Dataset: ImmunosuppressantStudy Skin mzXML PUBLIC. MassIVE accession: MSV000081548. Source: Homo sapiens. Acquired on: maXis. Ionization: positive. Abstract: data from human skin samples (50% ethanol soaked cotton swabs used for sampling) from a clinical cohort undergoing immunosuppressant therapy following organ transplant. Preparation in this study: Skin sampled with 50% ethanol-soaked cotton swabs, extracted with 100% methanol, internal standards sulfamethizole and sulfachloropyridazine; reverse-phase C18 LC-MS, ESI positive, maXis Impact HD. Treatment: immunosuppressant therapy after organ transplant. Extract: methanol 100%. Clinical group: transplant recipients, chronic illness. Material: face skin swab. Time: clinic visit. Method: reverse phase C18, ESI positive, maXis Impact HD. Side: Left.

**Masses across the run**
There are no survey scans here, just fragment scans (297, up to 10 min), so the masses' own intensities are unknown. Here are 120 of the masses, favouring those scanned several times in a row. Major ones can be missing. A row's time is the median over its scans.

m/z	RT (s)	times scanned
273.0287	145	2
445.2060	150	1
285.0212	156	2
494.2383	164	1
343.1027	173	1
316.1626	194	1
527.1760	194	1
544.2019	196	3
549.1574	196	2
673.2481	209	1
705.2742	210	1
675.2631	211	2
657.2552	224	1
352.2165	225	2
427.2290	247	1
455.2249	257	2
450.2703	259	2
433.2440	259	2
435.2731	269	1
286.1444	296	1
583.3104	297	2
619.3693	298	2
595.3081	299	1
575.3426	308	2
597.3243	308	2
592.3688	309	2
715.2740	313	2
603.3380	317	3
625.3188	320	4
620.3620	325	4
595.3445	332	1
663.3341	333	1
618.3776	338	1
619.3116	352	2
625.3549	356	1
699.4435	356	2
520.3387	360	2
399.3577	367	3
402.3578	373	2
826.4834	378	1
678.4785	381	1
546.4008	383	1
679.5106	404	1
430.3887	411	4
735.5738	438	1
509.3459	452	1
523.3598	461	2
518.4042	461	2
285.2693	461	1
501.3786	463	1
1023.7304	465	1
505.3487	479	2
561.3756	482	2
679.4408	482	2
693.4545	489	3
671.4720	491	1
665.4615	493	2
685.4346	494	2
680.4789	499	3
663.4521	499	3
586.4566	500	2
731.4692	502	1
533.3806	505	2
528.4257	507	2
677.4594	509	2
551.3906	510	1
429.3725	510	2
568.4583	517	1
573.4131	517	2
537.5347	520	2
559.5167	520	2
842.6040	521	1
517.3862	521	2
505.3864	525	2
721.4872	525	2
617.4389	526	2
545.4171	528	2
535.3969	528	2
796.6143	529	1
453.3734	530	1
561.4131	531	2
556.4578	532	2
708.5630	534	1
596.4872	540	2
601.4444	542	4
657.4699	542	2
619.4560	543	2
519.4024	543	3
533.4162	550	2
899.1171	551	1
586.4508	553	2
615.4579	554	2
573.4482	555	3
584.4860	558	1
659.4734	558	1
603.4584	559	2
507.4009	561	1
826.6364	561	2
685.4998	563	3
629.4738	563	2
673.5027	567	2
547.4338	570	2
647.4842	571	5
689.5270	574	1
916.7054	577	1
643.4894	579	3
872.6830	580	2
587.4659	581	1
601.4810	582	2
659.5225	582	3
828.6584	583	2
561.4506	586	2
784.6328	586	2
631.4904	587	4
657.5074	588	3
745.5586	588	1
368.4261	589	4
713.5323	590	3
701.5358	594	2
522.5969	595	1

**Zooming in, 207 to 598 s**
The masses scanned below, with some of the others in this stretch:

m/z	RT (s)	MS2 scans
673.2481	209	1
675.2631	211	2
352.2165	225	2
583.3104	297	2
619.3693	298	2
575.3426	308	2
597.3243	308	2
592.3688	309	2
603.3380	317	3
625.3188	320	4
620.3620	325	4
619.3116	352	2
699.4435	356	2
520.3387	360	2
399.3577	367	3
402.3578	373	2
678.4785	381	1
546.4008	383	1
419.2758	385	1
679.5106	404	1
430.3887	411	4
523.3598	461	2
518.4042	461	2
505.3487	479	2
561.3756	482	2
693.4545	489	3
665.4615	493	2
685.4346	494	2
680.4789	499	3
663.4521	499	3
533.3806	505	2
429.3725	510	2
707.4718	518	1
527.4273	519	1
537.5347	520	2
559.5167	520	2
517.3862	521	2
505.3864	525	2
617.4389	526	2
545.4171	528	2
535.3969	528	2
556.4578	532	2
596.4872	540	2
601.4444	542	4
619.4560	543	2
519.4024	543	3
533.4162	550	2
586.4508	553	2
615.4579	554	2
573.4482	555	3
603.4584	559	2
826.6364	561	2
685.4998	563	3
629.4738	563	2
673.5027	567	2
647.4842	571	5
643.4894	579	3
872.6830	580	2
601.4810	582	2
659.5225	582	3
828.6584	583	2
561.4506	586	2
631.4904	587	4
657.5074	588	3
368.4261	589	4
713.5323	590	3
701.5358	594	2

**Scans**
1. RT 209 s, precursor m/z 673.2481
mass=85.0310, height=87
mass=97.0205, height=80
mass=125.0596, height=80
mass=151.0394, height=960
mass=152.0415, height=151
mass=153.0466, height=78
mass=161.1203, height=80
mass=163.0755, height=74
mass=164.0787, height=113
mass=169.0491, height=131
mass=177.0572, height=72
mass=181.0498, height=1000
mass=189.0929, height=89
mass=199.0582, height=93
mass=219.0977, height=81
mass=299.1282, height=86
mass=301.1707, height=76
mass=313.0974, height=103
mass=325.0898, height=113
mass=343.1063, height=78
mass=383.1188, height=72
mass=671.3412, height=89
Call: Tentative composition C34H41O14+. Confidence 0.56.
Ranked candidates for C34H40O14 [M+H]+:
- 0.08 COc1cc(C(=O)OCC2OC(OCC3C(CO)Cc4cc(OC)c(O)cc4C3c3ccc(O)c(OC)c3)C(O)C(O)C2O)ccc1O
- 0.06 Saccharumoside A, COc1cc(C(=O)OCC2OC(Oc3ccc(C4Oc5c(OC)cc(CCCO)cc5C4CO)cc3OC)C(O)C(O)C2O)ccc1O
- 0.04 COc1ccc(C(=O)OCC2OC(OCC3C(CO)Cc4cc(OC)c(O)cc4C3c3ccc(O)c(OC)c3)C(O)C(O)C2O)cc1O
- 0.82 not listed
Peak formulas, by exact mass:
- 125.0596: C7H9O2+
- 151.0394: C8H7O3+
- 163.0755: C10H11O2+
- 169.0491: C8H9O4+
- 181.0498: C9H9O4+
- 299.1282: C18H19O4+
- 383.1188: C14H23O12+

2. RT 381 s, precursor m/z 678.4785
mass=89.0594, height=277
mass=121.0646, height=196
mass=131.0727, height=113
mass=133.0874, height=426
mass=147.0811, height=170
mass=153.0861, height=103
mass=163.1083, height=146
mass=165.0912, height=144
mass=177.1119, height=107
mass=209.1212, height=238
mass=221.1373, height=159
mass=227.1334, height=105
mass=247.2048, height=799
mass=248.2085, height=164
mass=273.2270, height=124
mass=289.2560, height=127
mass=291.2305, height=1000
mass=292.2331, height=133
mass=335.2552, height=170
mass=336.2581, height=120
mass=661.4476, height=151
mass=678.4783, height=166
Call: Tentative composition C35H68NO11+. Confidence 0.78.
Peak formulas, by exact mass:
- 89.0594: C4H9O2+
- 121.0646: C8H9O+
- 147.0811: C10H11O+
- 165.0912: C10H13O2+
- 177.1119: C8H17O4+
- 209.1212: C15H15N+•
- 221.1373: C10H21O5+
- 247.2048: C17H27O+
- 291.2305: C19H31O2+
- 678.4783: C35H68NO11+ (precursor)

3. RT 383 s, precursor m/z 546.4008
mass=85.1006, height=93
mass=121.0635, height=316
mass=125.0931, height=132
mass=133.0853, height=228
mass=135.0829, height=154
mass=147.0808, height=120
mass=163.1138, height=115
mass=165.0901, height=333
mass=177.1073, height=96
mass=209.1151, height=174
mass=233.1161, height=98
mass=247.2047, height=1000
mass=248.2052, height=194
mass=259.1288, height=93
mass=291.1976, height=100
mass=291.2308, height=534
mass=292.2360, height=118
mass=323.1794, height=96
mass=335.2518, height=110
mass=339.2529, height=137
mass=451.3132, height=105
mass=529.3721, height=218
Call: Tentative composition C29H56NO8+. Confidence 0.74.
Peak formulas, by exact mass:
- 85.1006: C6H13+
- 147.0808: C10H11O+
- 165.0901: C10H13O2+
- 233.1161: C14H17O3+
- 247.2047: C17H27O+
- 291.1976: C21H25N+•
- 291.2308: C19H31O2+
- 339.2529: C20H35O4+
- 529.3721: C29H53O8+ loss of NH3

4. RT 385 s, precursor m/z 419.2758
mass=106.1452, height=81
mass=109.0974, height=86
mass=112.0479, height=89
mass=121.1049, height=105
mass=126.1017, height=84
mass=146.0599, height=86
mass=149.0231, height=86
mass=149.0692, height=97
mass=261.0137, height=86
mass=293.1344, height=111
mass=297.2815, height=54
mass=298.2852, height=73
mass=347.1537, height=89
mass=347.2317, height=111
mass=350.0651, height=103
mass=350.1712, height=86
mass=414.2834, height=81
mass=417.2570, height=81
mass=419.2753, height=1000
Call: Tentative composition C23H40NaO5+. Another ion of the same compound would help confirm this.

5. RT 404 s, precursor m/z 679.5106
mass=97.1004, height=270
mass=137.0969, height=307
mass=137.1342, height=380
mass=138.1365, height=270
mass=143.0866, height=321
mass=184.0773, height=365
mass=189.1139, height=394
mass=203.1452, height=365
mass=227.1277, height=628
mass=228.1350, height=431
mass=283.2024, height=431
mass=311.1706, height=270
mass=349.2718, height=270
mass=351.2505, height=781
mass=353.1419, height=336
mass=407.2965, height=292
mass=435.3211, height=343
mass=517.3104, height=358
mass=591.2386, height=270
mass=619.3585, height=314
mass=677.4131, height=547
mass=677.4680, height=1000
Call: Fragments with one fitting formula: 143.0866 C11H11+, 137.0969 C9H13O+, 97.1004 C7H13+.

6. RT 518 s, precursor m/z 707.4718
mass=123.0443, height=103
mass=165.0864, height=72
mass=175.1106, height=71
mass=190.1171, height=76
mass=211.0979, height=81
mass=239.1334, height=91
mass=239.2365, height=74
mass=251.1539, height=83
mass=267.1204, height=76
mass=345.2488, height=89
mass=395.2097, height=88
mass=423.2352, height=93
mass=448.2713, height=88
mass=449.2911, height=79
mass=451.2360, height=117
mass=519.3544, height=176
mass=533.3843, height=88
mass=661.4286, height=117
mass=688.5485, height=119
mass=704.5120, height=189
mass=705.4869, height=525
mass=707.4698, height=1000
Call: Losses from the precursor: C2H6O to 661.4286.

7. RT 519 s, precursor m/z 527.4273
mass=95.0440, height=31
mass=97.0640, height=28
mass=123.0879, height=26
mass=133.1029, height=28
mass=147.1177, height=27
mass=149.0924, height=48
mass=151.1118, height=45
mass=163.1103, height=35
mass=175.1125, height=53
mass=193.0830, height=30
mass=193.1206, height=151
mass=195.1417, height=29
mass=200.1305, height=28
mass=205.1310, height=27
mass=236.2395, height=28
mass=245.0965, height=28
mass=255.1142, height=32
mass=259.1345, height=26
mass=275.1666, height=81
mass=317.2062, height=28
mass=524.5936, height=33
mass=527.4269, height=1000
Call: Fragments with one fitting formula: 147.1177 C11H15+.

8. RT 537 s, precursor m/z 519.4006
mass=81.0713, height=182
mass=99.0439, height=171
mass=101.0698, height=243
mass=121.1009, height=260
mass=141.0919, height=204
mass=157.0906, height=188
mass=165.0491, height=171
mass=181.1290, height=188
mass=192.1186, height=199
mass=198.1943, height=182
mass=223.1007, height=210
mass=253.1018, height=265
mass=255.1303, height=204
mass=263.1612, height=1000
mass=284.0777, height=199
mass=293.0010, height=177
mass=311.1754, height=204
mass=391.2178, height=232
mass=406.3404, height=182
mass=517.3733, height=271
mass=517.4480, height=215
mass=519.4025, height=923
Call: Composition C30H56NaO5+; not identified further. This scan alone may not settle the call.

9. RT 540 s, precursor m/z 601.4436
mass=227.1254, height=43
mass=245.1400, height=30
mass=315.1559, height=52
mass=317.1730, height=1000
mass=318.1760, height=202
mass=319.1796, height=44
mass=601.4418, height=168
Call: Tentative composition C37H61O6+. This scan alone may not settle the call. Confidence 0.78.
Peak formulas, by exact mass:
- 317.1730: C19H25O4+
- 601.4418: C37H61O6+ (precursor)

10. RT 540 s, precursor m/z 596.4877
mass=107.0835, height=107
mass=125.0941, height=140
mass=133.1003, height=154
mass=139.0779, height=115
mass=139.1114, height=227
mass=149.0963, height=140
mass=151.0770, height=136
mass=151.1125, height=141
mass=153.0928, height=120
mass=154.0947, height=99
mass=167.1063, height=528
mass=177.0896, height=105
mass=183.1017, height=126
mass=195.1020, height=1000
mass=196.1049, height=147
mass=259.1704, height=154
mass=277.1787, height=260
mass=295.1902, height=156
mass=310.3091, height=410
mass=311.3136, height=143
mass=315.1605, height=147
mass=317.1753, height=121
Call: Composition C35H66NO6+; not identified further. This scan alone may not settle the call. Confidence 0.95.
Peak formulas, by exact mass:
- 133.1003: C10H13+
- 139.1114: C9H15O+
- 149.0963: C10H13O+
- 151.1125: C10H15O+
- 167.1063: C10H15O2+
- 183.1017: C10H15O3+
- 195.1020: C11H15O3+
- 259.1704: C17H23O2+
- 277.1787: C17H25O3+
- 295.1902: C17H27O4+
- 310.3091: C20H40NO+
- 317.1753: C19H25O4+

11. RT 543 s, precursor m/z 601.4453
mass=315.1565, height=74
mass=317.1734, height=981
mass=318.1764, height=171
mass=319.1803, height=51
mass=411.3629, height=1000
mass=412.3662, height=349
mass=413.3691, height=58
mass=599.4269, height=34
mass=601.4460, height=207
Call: Tentative composition C37H61O6+. This scan alone may not settle the call. Confidence 0.77.
Peak formulas, by exact mass:
- 317.1734: C19H25O4+
- 411.3629: C29H47O+
- 601.4460: C37H61O6+ (precursor)

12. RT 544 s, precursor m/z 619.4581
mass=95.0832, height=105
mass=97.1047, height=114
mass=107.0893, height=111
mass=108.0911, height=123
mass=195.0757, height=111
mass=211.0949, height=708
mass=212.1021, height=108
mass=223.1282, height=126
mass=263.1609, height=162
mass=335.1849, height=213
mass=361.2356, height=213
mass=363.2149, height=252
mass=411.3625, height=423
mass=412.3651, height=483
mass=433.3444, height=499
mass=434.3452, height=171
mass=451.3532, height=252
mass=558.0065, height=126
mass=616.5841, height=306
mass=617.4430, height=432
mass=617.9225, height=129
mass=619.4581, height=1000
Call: Unassigned.

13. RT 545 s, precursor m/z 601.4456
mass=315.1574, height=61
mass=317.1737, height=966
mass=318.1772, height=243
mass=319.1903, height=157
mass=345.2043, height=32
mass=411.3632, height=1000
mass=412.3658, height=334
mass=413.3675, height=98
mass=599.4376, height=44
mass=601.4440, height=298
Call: Tentative composition C37H61O6+. This scan alone may not settle the call. Confidence 0.71.
Peak formulas, by exact mass:
- 315.1574: C19H23O4+
- 317.1737: C19H25O4+
- 319.1903: C19H27O4+
- 411.3632: C29H47O+

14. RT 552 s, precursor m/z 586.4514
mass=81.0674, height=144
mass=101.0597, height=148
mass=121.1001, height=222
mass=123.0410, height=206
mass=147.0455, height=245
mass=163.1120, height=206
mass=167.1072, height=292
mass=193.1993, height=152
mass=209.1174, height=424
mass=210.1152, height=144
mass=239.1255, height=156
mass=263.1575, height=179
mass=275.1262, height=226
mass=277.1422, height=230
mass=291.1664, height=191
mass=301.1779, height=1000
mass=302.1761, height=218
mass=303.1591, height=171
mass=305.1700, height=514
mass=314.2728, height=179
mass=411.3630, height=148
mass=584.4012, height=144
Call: Unassigned.

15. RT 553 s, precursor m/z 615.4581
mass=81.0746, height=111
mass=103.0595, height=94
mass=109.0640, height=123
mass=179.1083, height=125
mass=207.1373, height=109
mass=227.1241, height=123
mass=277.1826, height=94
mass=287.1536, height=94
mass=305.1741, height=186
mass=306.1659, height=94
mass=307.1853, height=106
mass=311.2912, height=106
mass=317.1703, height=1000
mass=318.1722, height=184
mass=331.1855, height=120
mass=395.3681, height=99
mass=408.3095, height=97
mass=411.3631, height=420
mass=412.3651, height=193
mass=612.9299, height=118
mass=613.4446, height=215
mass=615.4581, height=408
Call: Not annotated.

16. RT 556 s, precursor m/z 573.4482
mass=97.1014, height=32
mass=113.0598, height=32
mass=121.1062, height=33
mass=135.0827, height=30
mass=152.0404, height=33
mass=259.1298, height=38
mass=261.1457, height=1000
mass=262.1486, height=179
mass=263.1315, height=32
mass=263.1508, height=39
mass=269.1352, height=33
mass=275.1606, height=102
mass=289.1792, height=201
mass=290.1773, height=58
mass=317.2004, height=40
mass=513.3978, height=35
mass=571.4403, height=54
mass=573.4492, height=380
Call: Tentative composition C36H61O5+. This scan alone may not settle the call. Much of the strong signal is not assigned to this ion.

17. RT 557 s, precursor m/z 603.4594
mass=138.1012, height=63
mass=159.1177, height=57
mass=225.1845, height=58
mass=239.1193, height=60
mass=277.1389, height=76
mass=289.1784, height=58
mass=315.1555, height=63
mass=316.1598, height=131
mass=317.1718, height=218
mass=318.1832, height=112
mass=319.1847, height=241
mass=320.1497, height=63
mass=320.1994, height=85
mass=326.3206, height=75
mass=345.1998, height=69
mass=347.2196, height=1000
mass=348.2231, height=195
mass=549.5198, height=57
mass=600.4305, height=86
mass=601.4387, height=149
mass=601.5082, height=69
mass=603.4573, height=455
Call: Tentative composition C35H64NaO6+. This scan alone may not settle the call. Confidence 0.73.
Peak formulas, by exact mass:
- 159.1177: C12H15+
- 225.1845: C14H25O2+
- 317.1718: C17H26NaO4+
- 347.2196: C19H32NaO4+
- 603.4573: C35H64NaO6+ (precursor)

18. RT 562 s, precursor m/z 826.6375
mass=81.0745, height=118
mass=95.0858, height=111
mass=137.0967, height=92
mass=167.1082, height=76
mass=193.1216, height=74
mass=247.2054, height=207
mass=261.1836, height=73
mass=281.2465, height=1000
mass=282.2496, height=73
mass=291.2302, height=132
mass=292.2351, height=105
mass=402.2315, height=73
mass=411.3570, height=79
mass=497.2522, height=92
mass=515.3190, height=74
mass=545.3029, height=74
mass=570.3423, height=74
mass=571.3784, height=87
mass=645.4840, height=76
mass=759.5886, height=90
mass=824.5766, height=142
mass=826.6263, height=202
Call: Fragments with one fitting formula: 137.0967 C9H13O+, 95.0858 C7H11+.

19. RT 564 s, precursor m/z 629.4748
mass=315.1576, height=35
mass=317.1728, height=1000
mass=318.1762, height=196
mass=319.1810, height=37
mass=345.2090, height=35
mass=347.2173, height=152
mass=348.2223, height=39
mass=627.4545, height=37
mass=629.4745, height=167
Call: Tentatively CCCCCCCCCCCCCCC(O)C1CCC(C2CCC(C(O)CCCCCCCCC3=CC(C)OC3=O)O2)O1 or a related isomer (C37H66O6, [M+Na]+). Another ion of the same compound would help confirm this. Confidence 0.51.
Peak formulas, by exact mass:
- 317.1728: C17H26NaO4+
- 347.2173: C19H32NaO4+
- 629.4745: C37H66NaO6+ (precursor)

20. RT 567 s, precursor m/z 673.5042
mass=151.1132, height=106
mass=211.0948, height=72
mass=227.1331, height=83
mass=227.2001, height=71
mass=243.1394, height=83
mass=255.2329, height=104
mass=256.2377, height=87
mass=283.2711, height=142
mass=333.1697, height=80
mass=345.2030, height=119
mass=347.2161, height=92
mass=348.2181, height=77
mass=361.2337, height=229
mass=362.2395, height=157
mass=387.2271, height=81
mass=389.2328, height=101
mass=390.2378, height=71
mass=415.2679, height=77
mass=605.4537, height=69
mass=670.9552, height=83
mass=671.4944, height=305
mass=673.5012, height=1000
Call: Not annotated.

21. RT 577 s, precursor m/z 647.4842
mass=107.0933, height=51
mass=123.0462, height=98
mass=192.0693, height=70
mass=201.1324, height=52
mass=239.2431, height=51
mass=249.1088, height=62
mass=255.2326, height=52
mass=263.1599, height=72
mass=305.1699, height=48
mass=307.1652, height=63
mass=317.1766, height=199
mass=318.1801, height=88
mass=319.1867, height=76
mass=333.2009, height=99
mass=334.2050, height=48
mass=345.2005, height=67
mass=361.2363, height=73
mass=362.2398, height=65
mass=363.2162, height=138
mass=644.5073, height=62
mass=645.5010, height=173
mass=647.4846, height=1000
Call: Not annotated.

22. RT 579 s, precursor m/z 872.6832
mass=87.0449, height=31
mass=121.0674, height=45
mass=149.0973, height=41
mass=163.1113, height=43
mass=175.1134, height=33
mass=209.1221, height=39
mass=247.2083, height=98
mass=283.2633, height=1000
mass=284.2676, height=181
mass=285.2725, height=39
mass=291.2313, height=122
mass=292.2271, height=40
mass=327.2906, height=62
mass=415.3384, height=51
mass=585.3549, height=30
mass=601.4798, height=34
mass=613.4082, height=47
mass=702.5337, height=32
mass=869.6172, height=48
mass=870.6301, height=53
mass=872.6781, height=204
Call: Tentative composition C49H94NO11+. Confidence 0.55.
Peak formulas, by exact mass:
- 163.1113: C11H15O+
- 283.2633: C18H35O2+
- 291.2313: C19H31O2+
- 292.2271: C18H30NO2+
- 327.2906: C20H39O3+
- 415.3384: C31H43+
- 872.6781: C49H94NO11+ (precursor)

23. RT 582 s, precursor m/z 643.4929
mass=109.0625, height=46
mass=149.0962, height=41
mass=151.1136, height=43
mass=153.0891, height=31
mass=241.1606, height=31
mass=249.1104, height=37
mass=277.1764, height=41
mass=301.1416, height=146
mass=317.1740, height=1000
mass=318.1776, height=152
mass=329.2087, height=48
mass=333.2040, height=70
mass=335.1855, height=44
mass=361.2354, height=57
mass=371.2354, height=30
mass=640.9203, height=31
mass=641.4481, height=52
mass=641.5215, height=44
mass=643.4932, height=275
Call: Tentative composition C38H68NaO6+. Another ion of the same compound would help confirm this. Confidence 0.53.
Peak formulas, by exact mass:
- 109.0625: C5H10NaO+
- 149.0962: C10H13O+
- 277.1764: C15H26NaO3+
- 329.2087: C19H30NaO3+
- 335.1855: C19H27O5+
- 643.4932: C38H68NaO6+ (precursor)

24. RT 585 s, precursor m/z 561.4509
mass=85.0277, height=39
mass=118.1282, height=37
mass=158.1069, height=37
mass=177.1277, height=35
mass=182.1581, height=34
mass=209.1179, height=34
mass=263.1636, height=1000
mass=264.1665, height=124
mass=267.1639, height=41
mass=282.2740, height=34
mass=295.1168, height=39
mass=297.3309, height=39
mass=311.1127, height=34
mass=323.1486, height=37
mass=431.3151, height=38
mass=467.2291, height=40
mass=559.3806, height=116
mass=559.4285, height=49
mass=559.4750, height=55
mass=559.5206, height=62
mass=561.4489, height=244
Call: Tentative composition C35H61O5+. This scan alone may not settle the call. Confidence 0.83.
Peak formulas, by exact mass:
- 263.1636: C16H23O3+
- 561.4489: C35H61O5+ (precursor)

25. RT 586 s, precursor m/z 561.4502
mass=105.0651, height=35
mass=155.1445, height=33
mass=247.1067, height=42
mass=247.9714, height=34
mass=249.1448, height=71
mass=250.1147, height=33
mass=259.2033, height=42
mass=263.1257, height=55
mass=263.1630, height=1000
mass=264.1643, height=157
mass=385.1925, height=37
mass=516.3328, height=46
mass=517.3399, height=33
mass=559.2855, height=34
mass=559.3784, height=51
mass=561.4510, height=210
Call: Tentative composition C35H61O5+. This scan alone may not settle the call. Confidence 0.84.
Peak formulas, by exact mass:
- 263.1630: C16H23O3+
- 561.4510: C35H61O5+ (precursor)

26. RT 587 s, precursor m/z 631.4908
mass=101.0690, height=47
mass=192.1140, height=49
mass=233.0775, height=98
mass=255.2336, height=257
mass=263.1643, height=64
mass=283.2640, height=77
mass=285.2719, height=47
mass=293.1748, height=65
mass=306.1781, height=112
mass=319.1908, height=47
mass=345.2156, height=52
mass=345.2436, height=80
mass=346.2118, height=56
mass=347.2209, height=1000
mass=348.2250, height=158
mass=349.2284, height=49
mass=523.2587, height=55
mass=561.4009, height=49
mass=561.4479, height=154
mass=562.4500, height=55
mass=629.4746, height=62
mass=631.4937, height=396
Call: Ranked ion formulas (unconfirmed): C34H67N2O8+ 0.11.

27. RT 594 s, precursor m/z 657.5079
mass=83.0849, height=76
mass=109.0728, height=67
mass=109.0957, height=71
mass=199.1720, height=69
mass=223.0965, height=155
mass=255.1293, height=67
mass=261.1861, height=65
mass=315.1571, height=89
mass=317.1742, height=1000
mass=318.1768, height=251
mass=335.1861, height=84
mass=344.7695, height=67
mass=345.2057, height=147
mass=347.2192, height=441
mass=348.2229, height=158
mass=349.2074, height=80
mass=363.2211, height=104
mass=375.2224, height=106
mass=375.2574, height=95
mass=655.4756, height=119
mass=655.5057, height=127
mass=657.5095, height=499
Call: Fragments with one fitting formula: 83.0849 C6H11+.

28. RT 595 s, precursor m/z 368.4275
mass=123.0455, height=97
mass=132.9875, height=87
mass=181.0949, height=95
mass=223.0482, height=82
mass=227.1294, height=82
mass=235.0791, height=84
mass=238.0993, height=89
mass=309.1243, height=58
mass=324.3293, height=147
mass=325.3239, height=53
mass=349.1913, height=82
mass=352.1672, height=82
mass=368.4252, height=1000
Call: Tentative composition C25H54N+. This scan alone may not settle the call.

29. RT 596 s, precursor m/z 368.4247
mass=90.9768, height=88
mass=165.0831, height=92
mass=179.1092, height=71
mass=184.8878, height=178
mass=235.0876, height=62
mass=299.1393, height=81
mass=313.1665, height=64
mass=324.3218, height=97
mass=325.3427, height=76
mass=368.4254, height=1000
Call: Tentative composition C25H54N+.

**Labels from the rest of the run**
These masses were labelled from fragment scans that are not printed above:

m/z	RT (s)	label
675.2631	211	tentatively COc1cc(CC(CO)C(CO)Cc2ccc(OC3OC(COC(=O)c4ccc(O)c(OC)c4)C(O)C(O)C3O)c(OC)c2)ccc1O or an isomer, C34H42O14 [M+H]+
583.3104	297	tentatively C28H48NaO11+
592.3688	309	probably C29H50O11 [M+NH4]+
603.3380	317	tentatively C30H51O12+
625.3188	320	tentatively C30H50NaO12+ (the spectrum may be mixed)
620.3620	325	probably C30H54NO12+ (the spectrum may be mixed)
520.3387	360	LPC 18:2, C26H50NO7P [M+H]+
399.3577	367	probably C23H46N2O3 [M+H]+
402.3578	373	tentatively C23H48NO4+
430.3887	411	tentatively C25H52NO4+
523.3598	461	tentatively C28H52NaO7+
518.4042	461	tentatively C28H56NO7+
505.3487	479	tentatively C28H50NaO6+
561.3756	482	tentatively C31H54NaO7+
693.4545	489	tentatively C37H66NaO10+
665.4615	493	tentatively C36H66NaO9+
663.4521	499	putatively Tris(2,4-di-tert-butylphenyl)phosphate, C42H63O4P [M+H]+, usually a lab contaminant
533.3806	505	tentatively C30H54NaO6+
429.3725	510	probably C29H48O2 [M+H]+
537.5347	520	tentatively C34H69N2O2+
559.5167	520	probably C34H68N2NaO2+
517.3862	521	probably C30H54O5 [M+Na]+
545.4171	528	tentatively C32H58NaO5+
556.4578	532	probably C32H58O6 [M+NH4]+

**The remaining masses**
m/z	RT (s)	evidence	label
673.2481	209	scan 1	tentatively C34H41O14+
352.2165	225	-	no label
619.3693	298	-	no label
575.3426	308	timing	probably [M+H]+ of the molecule that gives 592.3688 (C29H50O11)
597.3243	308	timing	probably [M+Na]+ of the molecule that gives 592.3688 (C29H50O11)
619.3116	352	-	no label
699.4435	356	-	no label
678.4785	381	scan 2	tentatively C35H68NO11+
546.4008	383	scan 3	tentatively C29H56NO8+
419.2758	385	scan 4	tentatively C23H40NaO5+
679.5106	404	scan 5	no label
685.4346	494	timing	probably [M+Na]+ of the molecule that gives 663.4521 (putatively Tris(2,4-di-tert-butylphenyl)phosphate), usually a lab contaminant
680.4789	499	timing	probably [M+NH4]+ of the molecule that gives 663.4521 (putatively Tris(2,4-di-tert-butylphenyl)phosphate), usually a lab contaminant
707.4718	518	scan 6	no label
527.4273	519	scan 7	no label
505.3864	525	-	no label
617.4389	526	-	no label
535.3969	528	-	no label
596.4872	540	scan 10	probably C35H66NO6+
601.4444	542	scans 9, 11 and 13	tentatively C37H61O6+
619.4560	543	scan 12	no label
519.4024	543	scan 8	probably C30H56NaO5+
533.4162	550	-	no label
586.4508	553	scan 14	no label
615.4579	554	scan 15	no label
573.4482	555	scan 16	tentatively C36H61O5+ (the spectrum may be mixed)
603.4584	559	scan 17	tentatively C35H64NaO6+
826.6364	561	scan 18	no label
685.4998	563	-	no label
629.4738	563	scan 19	tentatively CCCCCCCCCCCCCCC(O)C1CCC(C2CCC(C(O)CCCCCCCCC3=CC(C)OC3=O)O2)O1 or an isomer, C37H66O6 [M+Na]+
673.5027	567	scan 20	no label
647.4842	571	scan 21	no label
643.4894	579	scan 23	tentatively C38H68NaO6+
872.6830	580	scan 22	tentatively C49H94NO11+
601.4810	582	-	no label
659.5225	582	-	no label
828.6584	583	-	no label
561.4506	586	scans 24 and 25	tentatively C35H61O5+
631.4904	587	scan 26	no label
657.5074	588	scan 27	no label
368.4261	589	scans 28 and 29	tentatively C25H54N+
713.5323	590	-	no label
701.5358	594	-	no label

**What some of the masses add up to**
- At 309 s, 3 masses probably come from one molecule, C29H50O11: 592.3688 [M+NH4]+, 575.3426 [M+H]+ and 597.3243 [M+Na]+.
- At 499 s, 3 masses probably come from one molecule, putatively Tris(2,4-di-tert-butylphenyl)phosphate (C42H63O4P), usually a lab contaminant: 663.4521 [M+H]+, 685.4346 [M+Na]+ and 680.4789 [M+NH4]+.